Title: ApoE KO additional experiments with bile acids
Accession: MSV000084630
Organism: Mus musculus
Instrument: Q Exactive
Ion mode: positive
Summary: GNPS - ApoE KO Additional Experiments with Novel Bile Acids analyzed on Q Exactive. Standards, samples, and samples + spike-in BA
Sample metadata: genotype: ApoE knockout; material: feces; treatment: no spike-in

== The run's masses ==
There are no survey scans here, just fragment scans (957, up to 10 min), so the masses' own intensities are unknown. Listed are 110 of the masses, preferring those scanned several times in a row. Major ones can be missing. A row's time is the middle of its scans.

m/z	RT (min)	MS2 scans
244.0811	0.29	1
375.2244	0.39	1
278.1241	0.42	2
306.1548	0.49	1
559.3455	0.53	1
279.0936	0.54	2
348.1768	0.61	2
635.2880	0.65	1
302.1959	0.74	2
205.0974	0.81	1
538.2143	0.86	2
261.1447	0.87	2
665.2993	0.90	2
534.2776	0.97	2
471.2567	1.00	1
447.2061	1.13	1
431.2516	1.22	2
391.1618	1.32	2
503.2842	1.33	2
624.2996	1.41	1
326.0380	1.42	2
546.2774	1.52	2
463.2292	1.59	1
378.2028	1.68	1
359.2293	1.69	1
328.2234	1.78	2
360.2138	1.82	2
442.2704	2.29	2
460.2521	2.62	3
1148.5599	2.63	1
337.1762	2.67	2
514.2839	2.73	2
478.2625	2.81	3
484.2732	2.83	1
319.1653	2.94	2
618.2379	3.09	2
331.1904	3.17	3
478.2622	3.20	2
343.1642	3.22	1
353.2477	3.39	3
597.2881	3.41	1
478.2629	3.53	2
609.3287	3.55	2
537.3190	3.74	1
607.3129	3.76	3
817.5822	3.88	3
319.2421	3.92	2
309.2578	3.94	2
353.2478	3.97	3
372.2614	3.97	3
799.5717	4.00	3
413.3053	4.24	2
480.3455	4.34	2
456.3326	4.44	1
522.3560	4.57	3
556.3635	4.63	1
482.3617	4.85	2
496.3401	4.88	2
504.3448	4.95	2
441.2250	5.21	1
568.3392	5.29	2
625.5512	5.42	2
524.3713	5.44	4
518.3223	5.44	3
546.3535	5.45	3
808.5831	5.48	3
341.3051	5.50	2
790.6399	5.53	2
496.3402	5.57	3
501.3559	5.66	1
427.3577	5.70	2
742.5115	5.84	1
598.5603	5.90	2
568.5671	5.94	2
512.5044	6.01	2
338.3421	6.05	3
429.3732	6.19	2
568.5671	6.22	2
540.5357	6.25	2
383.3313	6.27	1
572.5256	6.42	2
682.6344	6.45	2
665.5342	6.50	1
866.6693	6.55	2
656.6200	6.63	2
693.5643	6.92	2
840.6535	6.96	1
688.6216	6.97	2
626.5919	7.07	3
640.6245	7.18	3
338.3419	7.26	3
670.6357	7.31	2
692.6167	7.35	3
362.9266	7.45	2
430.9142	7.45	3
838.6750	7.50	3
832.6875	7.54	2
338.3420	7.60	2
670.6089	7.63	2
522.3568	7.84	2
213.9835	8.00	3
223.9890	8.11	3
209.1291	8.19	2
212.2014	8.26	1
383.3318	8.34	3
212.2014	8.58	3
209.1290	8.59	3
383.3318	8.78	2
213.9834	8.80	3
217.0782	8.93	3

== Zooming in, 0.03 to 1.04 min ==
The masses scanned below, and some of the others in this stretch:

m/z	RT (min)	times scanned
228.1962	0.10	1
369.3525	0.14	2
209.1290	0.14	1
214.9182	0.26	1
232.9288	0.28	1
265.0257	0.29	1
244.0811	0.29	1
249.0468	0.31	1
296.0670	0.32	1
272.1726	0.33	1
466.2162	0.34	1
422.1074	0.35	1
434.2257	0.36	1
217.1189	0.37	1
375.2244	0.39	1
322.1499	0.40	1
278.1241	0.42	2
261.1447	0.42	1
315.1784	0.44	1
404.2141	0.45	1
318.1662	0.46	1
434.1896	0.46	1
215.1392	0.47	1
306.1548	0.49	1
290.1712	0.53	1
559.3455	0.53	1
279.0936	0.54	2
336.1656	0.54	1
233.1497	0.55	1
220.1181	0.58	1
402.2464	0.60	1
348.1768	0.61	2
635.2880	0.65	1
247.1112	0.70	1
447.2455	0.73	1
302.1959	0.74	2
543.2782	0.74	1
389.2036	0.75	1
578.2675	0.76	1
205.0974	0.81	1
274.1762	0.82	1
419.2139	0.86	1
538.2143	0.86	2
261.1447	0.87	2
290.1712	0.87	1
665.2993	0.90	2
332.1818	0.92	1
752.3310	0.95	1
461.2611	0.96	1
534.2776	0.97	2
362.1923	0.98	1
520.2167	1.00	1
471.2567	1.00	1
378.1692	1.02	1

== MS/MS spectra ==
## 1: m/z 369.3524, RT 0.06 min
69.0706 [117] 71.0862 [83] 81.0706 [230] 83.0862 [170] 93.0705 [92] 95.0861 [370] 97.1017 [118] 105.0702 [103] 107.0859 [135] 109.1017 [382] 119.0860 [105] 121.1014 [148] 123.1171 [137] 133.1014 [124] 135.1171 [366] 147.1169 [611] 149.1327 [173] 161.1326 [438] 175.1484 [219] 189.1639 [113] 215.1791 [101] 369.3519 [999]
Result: Composition C27H45+; not identified further.
Peaks: 69.0706 C5H9+; 71.0862 C5H11+; 81.0706 C6H9+; 83.0862 C6H11+; 93.0705 C7H9+; 95.0861 C7H11+; 97.1017 C7H13+; 105.0702 C8H9+; 107.0859 C8H11+; 109.1017 C8H13+; 119.0860 C9H11+; 121.1014 C9H13+; 123.1171 C9H15+; 133.1014 C10H13+; 135.1171 C10H15+; 147.1169 C11H15+; 149.1327 C11H17+; 161.1326 C12H17+; 175.1484 C13H19+; 189.1639 C14H21+; 215.1791 C16H23+; 369.3519 C27H45+ (precursor)

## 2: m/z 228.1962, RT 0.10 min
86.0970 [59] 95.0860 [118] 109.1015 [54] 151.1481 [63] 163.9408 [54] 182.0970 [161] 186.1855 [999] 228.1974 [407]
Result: Ion C13H26NO2+, likely [M+H]+ of C13H25NO2; structure open.
Structure candidates for C13H25NO2 [M+H]+, most likely first: N-(9-methyl-8-oxodecyl)acetamide, CC(=O)NCCCCCCCC(=O)C(C)C 0.14; N-(10-oxoundecyl)acetamide, CC(=O)CCCCCCCCCNC(C)=O 0.13; CCCC(O)CC1CCCC(CC(C)=O)N1 0.12; N-(8-oxoundecyl)acetamide, CCCC(=O)CCCCCCCNC(C)=O 0.04; other 0.57
Peaks: 86.0970 C5H12N+; 95.0860 C7H11+; 109.1015 C8H13+; 151.1481 C11H19+; 186.1855 C11H24NO+; 228.1974 C13H26NO2+ (precursor)

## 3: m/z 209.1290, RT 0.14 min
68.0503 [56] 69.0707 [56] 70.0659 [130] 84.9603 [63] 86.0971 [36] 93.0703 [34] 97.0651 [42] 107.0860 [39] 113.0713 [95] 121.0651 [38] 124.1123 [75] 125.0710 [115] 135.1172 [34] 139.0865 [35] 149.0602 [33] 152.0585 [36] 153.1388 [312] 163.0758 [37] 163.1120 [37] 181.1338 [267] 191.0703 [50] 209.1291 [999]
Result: Composition C11H17N2O2+; not identified further.
Peaks: 68.0503 C4H6N+; 69.0707 C5H9+; 70.0659 C4H8N+; 86.0971 C5H12N+; 93.0703 C7H9+; 97.0651 C6H9O+; 107.0860 C8H11+; 113.0713 C5H9N2O+; 121.0651 C8H9O+; 124.1123 C8H14N+; 125.0710 C6H9N2O+; 135.1172 C10H15+; 139.0865 C7H11N2O+; 149.0602 C9H9O2+; 152.0585 C7H8N2O2+•; 153.1388 C9H17N2+; 163.0758 C10H11O2+; 181.1338 C10H17N2O+; 209.1291 C11H17N2O2+ (precursor)

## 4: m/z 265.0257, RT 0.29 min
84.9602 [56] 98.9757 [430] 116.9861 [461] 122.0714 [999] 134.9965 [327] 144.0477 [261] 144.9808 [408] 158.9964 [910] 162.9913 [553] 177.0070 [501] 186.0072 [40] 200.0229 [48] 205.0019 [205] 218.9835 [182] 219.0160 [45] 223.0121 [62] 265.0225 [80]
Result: Losses from the precursor: C2H6O to 218.9835.

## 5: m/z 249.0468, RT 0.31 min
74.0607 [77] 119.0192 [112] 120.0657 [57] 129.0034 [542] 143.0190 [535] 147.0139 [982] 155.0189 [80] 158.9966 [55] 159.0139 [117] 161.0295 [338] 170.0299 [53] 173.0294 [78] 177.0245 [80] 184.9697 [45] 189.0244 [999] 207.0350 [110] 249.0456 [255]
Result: Unknown.

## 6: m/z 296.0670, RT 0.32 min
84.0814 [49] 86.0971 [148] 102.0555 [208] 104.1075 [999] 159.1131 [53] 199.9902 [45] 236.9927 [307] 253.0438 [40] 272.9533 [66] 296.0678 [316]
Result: [M+K]+ of C8H20NO6P, probably Glycero-3-phosphocholine, C[N+](C)(C)CCOP(=O)([O-])OCC(O)CO. Likely class: Glycerophospholipids.
Structure candidates for C8H20NO6P [M+K]+, most likely first: Glycero-3-phosphocholine, C[N+](C)(C)CCOP(=O)([O-])OCC(O)CO 0.82; other 0.18
Peaks: 84.0814 C5H10N+; 86.0971 C5H12N+; 102.0555 C4H8NO2+; 104.1075 C5H14NO+ choline; 236.9927 C5H11KO6P+ (piece *CCOP(=O)([O-])OCC(O)CO); 296.0678 C8H20KNO6P+ (precursor)

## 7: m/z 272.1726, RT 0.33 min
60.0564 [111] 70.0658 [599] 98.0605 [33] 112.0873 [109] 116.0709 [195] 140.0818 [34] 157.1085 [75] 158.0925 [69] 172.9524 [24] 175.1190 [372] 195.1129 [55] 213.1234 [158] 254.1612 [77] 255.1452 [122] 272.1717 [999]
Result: Composition C11H22N5O3+; not identified further. Likely class: Carboxylic acids and derivatives.
Peaks: 70.0658 C4H8N+; 98.0605 C5H8NO+; 112.0873 C5H10N3+; 116.0709 C5H10NO2+; 140.0818 C6H10N3O+; 157.1085 C6H13N4O+; 158.0925 C6H12N3O2+; 175.1190 C6H15N4O2+; 195.1129 C10H15N2O2+; 213.1234 C10H17N2O3+; 254.1612 C11H20N5O2+; 255.1452 C11H19N4O3+; 272.1717 C11H22N5O3+ (precursor)

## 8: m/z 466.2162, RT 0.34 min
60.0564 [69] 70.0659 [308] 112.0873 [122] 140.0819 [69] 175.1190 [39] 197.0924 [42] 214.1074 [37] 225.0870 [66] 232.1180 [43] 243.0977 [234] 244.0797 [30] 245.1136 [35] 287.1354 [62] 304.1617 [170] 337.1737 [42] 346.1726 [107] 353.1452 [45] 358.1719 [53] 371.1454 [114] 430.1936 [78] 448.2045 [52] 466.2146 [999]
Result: Ion C17H32N5O10+, likely [M+H]+ of C17H31N5O10; structure open. Likely class: Carboxylic acids and derivatives.
Structure candidates for C17H31N5O10 [M+H]+, most likely first: N=C(N)NCCCC(NCC(=O)C(O)C(O)C(O)CO)C(=O)NC(CCC(=O)O)C(=O)O (in silico) 0.10; NC(N)=NCCCC(NCC1(O)OCC(O)C(O)C1O)C(=O)NC(CCC(=O)O)C(=O)O (in silico) 0.07; other 0.83
Peaks: 70.0659 C4H8N+; 112.0873 C5H10N3+; 140.0819 C6H10N3O+; 175.1190 C6H15N4O2+; 197.0924 C9H13N2O3+; 214.1074 C10H16NO4+; 225.0870 C10H13N2O4+; 232.1180 C10H18NO5+; 243.0977 C10H15N2O5+; 245.1136 C10H17N2O5+; 287.1354 C11H19N4O5+; 304.1617 C11H22N5O5+; 371.1454 C16H23N2O8+; 430.1936 C17H28N5O8+; 448.2045 C17H30N5O9+; 466.2146 C17H32N5O10+ (precursor)

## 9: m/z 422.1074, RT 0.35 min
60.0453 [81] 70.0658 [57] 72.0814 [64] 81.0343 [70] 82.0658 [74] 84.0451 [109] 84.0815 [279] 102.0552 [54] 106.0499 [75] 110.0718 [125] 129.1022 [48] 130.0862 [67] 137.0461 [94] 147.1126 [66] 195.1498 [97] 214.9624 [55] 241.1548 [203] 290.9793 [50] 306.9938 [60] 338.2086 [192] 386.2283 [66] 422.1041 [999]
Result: By mass alone: 147.1126 C6H15N2O2+, 137.0461 C5H5N4O+, 130.0862 C6H12NO2+, 129.1022 C6H13N2O+, 110.0718 C5H8N3+, 106.0499 C3H8NO3+, 102.0552 C4H8NO2+, 84.0815 C5H10N+, 84.0451 C4H6NO+, 82.0658 C5H8N+, 72.0814 C4H10N+, 70.0658 C4H8N+. Possible markers: 110.0718 (histidine immonium), 84.0815 (lysine or pipecolate immonium), 84.0451 (glutamate or glutamine fragment).

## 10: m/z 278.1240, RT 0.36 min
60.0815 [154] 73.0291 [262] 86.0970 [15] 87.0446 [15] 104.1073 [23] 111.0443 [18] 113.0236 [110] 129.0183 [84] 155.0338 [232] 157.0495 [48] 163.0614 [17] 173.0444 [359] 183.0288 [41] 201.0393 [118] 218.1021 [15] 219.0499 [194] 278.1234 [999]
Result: Composition C11H20NO7+; not identified further.
Peaks: 60.0815 C3H10N+; 73.0291 C3H5O2+; 86.0970 C5H12N+; 87.0446 C4H7O2+; 104.1073 C5H14NO+; 111.0443 C6H7O2+; 113.0236 C5H5O3+; 129.0183 C5H5O4+; 157.0495 C7H9O4+; 163.0614 C6H11O5+; 173.0444 C7H9O5+; 183.0288 C8H7O5+; 201.0393 C8H9O6+; 218.1021 C9H16NO5+; 219.0499 C8H11O7+; 278.1234 C11H20NO7+ (precursor)

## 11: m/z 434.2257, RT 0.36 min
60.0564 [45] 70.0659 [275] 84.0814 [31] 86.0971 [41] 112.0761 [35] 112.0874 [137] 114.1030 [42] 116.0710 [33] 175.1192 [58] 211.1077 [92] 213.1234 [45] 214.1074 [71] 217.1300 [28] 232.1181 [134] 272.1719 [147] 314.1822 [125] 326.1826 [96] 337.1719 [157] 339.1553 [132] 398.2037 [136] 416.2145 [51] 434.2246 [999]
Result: Ion C17H32N5O8+, likely [M+H]+ of C17H31N5O8; structure open. Likely class: Carboxylic acids and derivatives.
Peaks: 70.0659 C4H8N+; 84.0814 C5H10N+; 86.0971 C5H12N+; 112.0761 C6H10NO+; 112.0874 C5H10N3+; 114.1030 C5H12N3+; 116.0710 C5H10NO2+; 175.1192 C6H15N4O2+; 211.1077 C10H15N2O3+; 213.1234 C10H17N2O3+; 214.1074 C10H16NO4+; 217.1300 C8H17N4O3+; 232.1181 C10H18NO5+; 272.1719 C11H22N5O3+; 337.1719 C12H25N4O7+; 339.1553 C16H23N2O6+; 398.2037 C17H28N5O6+; 416.2145 C17H30N5O7+; 434.2246 C17H32N5O8+ (precursor)

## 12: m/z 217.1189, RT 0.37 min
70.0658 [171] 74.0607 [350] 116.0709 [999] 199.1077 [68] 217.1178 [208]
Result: Neutral formula C9H16N2O4 ([M+H]+); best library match H-thr-pro-oh, SMILES CC(O)C(N)C(=O)N1CCCC1C(=O)O.
Peaks: 70.0658 C4H8N+ pyrrolinium (proline/pyrrolidine immonium); 74.0607 C3H8NO+; 116.0709 C5H10NO2+ (piece *N1CCCC1C(=O)O); 199.1077 C9H15N2O3+; 217.1178 C9H17N2O4+ (precursor)

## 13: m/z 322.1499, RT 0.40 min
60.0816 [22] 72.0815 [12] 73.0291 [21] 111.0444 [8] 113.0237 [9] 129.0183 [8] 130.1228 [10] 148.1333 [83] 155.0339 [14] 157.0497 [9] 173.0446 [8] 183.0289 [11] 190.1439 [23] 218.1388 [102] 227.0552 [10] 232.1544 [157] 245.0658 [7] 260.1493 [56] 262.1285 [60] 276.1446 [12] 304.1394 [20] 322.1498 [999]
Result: Tentative composition C13H24NO8+.
Structure candidates for C13H23NO8 [M+H]+, most likely first: CN(C)CCCOCCOC(=O)CC(O)(CC(=O)O)C(=O)O (in silico) 0.14; other 0.86
Peaks: 60.0816 C3H10N+; 72.0815 C4H10N+; 73.0291 C3H5O2+; 111.0444 C6H7O2+; 113.0237 C5H5O3+; 129.0183 C5H5O4+; 130.1228 C7H16NO+; 148.1333 C7H18NO2+; 155.0339 C7H7O4+; 157.0497 C7H9O4+; 173.0446 C7H9O5+; 190.1439 C9H20NO3+; 218.1388 C10H20NO4+; 227.0552 C10H11O6+; 232.1544 C11H22NO4+; 245.0658 C10H13O7+; 260.1493 C12H22NO5+; 262.1285 C11H20NO6+; 276.1446 C12H22NO6+; 304.1394 C13H22NO7+; 322.1498 C13H24NO8+ (precursor)

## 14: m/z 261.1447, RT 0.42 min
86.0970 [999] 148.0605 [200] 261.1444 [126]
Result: [M+H]+, C11H20N2O5, CC(C)CC(N)C(=O)NC(CCC(=O)O)C(=O)O, Leu-Glu [level 2] Ambiguous: Isoleucylglutamate (CCC(C)C(N)C(=O)NC(CCC(=O)O)C(=O)O) fits too.
Peaks: 86.0970 C5H12N+; 148.0605 C5H10NO4+; 261.1444 C11H21N2O5+ (precursor)

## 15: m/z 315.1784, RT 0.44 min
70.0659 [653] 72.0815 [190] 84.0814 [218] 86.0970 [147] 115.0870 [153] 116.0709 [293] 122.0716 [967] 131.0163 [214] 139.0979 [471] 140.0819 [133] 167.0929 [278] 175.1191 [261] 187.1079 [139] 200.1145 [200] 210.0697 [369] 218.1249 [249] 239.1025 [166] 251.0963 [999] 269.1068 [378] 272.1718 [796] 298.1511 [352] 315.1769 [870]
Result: Losses from the precursor: NH3 to 298.1511, HNCO to 272.1718. By mass alone: 167.0929 C7H11N4O+, 140.0819 C6H10N3O+, 139.0979 C6H11N4+, 122.0716 C6H8N3+, 116.0709 C5H10NO2+, 115.0870 C5H11N2O+, 86.0970 C5H12N+, 84.0814 C5H10N+, 72.0815 C4H10N+, 70.0659 C4H8N+. Possible markers: 84.0814 (lysine or pipecolate immonium), 70.0659 (proline immonium).

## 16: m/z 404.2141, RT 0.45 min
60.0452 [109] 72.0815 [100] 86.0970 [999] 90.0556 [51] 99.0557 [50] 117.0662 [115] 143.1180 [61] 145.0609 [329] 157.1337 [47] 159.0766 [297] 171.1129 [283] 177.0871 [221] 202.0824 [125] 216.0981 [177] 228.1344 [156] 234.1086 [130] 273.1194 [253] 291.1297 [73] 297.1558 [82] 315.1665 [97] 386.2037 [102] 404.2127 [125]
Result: Ion C16H30N5O7+, likely [M+H]+ of C16H29N5O7; structure open. Likely class: Polypeptides.
Structure candidates for C16H29N5O7 [M+H]+, most likely first: CCC(C)C(N)C(=O)NCC(=O)NCC(=O)NC(CO)C(=O)NC(C)C(=O)O (in silico) 0.20; other 0.80
Peaks: 60.0452 C2H6NO+; 72.0815 C4H10N+; 86.0970 C5H12N+; 90.0556 C3H8NO2+; 99.0557 C4H7N2O+; 117.0662 C4H9N2O2+; 143.1180 C7H15N2O+; 145.0609 C5H9N2O3+; 157.1337 C8H17N2O+; 159.0766 C6H11N2O3+; 171.1129 C8H15N2O2+; 177.0871 C6H13N2O4+; 202.0824 C7H12N3O4+; 216.0981 C8H14N3O4+; 228.1344 C10H18N3O3+; 234.1086 C8H16N3O5+; 273.1194 C10H17N4O5+; 291.1297 C10H19N4O6+; 297.1558 C13H21N4O4+; 315.1665 C13H23N4O5+; 386.2037 C16H28N5O6+; 404.2127 C16H30N5O7+ (precursor)

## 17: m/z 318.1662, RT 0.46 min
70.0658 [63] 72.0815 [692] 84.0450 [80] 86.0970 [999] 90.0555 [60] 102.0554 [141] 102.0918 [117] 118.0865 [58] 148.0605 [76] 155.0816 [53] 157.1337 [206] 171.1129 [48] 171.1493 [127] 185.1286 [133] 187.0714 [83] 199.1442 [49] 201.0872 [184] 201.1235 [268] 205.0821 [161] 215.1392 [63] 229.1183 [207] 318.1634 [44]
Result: Ion C13H24N3O6+, likely [M+H]+ of C13H23N3O6; structure open.
Peaks: 70.0658 C4H8N+; 72.0815 C4H10N+; 84.0450 C4H6NO+; 86.0970 C5H12N+; 90.0555 C3H8NO2+; 102.0554 C4H8NO2+; 102.0918 C5H12NO+; 118.0865 C5H12NO2+; 148.0605 C5H10NO4+; 155.0816 C7H11N2O2+; 157.1337 C8H17N2O+; 171.1129 C8H15N2O2+; 171.1493 C9H19N2O+; 185.1286 C9H17N2O2+; 187.0714 C7H11N2O4+; 199.1442 C10H19N2O2+; 201.0872 C8H13N2O4+; 201.1235 C9H17N2O3+; 205.0821 C7H13N2O5+; 215.1392 C10H19N2O3+; 229.1183 C10H17N2O4+; 318.1634 C13H24N3O6+ (precursor)

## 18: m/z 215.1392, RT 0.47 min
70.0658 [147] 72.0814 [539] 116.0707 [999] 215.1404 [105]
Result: Valylproline, C10H18N2O3, [M+H]+, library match (level 2). SMILES CC(C)C(N)C(=O)N1CCCC1C(=O)O.
Peaks: 70.0658 C4H8N+ pyrrolinium (proline/pyrrolidine immonium); 72.0814 C4H10N+ valine immonium; 116.0707 C5H10NO2+ (piece *N1CCCC1C(=O)O); 215.1404 C10H19N2O3+ (precursor)

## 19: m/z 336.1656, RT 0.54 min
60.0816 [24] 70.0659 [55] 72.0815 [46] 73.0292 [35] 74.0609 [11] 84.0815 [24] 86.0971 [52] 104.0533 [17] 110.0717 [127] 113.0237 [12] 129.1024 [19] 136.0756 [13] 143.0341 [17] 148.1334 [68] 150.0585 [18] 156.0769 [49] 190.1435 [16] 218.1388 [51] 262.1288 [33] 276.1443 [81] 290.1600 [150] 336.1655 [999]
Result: Losses from the precursor: CH2O2 to 290.1600, C2H4O2 to 276.1443. By mass alone: 156.0769 C6H10N3O2+, 148.1334 C7H18NO2+, 143.0341 C6H7O4+, 136.0756 C8H10NO+, 129.1024 C6H13N2O+, 113.0237 C5H5O3+, 110.0717 C5H8N3+, 86.0971 C5H12N+, 84.0815 C5H10N+, 73.0292 C3H5O2+, 72.0815 C4H10N+. Possible markers: 110.0717 (histidine immonium), 86.0971 (leucine or isoleucine immonium), 84.0815 (lysine or pipecolate immonium).

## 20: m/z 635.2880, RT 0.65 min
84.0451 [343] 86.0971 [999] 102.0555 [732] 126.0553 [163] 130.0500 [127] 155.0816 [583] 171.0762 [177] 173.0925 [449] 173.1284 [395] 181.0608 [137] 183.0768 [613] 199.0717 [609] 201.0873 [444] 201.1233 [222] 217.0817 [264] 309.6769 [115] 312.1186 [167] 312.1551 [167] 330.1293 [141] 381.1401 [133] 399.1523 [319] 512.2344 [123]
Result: By mass alone: 173.0925 C7H13N2O3+, 171.0762 C7H11N2O3+, 155.0816 C7H11N2O2+, 130.0500 C5H8NO3+, 126.0553 C6H8NO2+, 102.0555 C4H8NO2+, 86.0971 C5H12N+, 84.0451 C4H6NO+. Possible markers: 86.0971 (leucine or isoleucine immonium), 84.0451 (glutamate or glutamine fragment).

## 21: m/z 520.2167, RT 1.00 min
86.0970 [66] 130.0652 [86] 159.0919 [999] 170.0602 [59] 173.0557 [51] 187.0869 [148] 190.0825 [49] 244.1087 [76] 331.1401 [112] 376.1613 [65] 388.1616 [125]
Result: By mass alone: 173.0557 C6H9N2O4+, 159.0919 C10H11N2+, 130.0652 C9H8N+, 86.0970 C5H12N+. Possible markers: 159.0919 (tryptophan immonium).

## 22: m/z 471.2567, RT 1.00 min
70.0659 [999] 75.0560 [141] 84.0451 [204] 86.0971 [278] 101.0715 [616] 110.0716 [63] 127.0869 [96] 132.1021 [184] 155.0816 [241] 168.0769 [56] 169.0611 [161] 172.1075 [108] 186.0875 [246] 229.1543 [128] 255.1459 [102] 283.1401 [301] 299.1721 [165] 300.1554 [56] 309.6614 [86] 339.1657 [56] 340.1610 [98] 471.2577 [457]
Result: Tentative composition C20H35N6O7+.
Peaks: 70.0659 C4H8N+; 75.0560 C2H7N2O+; 84.0451 C4H6NO+; 86.0971 C5H12N+; 101.0715 C4H9N2O+; 110.0716 C5H8N3+; 127.0869 C6H11N2O+; 132.1021 C6H14NO2+; 155.0816 C7H11N2O2+; 168.0769 C7H10N3O2+; 169.0611 C7H9N2O3+; 172.1075 C7H14N3O2+; 186.0875 C7H12N3O3+; 229.1543 C11H21N2O3+; 255.1459 C11H19N4O3+; 283.1401 C12H19N4O4+; 299.1721 C13H23N4O4+; 300.1554 C13H22N3O5+; 339.1657 C15H23N4O5+; 340.1610 C14H22N5O5+; 471.2577 C20H35N6O7+ (precursor)

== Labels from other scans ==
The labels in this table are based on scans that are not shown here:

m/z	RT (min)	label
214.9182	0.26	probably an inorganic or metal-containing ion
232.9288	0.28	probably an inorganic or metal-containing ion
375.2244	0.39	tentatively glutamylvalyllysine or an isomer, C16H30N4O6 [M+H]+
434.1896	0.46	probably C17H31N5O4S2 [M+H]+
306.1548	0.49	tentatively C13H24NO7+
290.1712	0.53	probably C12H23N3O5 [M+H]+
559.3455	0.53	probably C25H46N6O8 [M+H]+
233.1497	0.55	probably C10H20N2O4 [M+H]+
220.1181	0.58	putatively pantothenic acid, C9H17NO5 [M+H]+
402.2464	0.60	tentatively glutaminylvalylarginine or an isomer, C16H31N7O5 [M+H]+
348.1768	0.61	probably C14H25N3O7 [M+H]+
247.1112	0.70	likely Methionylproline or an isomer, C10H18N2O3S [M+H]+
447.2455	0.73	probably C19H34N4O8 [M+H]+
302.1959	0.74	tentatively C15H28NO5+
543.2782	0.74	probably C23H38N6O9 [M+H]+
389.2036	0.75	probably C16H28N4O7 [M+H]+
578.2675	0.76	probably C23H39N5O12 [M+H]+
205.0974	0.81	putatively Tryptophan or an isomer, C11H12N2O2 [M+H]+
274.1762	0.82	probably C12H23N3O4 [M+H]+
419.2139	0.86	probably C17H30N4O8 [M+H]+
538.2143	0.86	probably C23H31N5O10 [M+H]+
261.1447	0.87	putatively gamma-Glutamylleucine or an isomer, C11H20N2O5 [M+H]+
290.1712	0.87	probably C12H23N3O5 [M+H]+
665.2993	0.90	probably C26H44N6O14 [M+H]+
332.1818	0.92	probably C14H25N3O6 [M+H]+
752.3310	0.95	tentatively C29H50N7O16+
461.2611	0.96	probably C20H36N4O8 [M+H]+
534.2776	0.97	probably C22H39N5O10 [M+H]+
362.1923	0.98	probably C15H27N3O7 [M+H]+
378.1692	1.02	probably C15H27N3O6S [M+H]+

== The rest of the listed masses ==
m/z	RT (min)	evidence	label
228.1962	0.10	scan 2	probably C13H25NO2 [M+H]+
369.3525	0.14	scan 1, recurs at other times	C27H45+ (perhaps background, or a peak's tail)
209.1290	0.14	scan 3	C11H17N2O2+
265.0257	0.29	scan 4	unknown
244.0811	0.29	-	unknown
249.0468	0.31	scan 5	unknown
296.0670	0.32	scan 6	likely Glycero-3-phosphocholine, C8H20NO6P [M+K]+
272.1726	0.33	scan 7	C11H22N5O3+
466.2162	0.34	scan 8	probably C17H31N5O10 [M+H]+
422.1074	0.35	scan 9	unknown
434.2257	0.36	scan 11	probably C17H31N5O8 [M+H]+
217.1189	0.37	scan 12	putatively H-thr-pro-oh, C9H16N2O4 [M+H]+
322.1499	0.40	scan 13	tentatively C13H24NO8+
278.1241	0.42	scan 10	C11H20NO7+
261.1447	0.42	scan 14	putatively Leu-Glu or an isomer, C11H20N2O5 [M+H]+
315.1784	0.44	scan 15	unknown
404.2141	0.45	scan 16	probably C16H29N5O7 [M+H]+
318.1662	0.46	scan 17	probably C13H23N3O6 [M+H]+
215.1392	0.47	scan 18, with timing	putatively Valylproline, C10H18N2O3 [M+H]+, though it may just be [M+H-H2O]+ of the molecule that gives 233.1497 (C10H20N2O4)
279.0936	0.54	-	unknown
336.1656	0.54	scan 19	unknown
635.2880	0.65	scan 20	unknown
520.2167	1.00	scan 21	unknown
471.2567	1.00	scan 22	tentatively C20H35N6O7+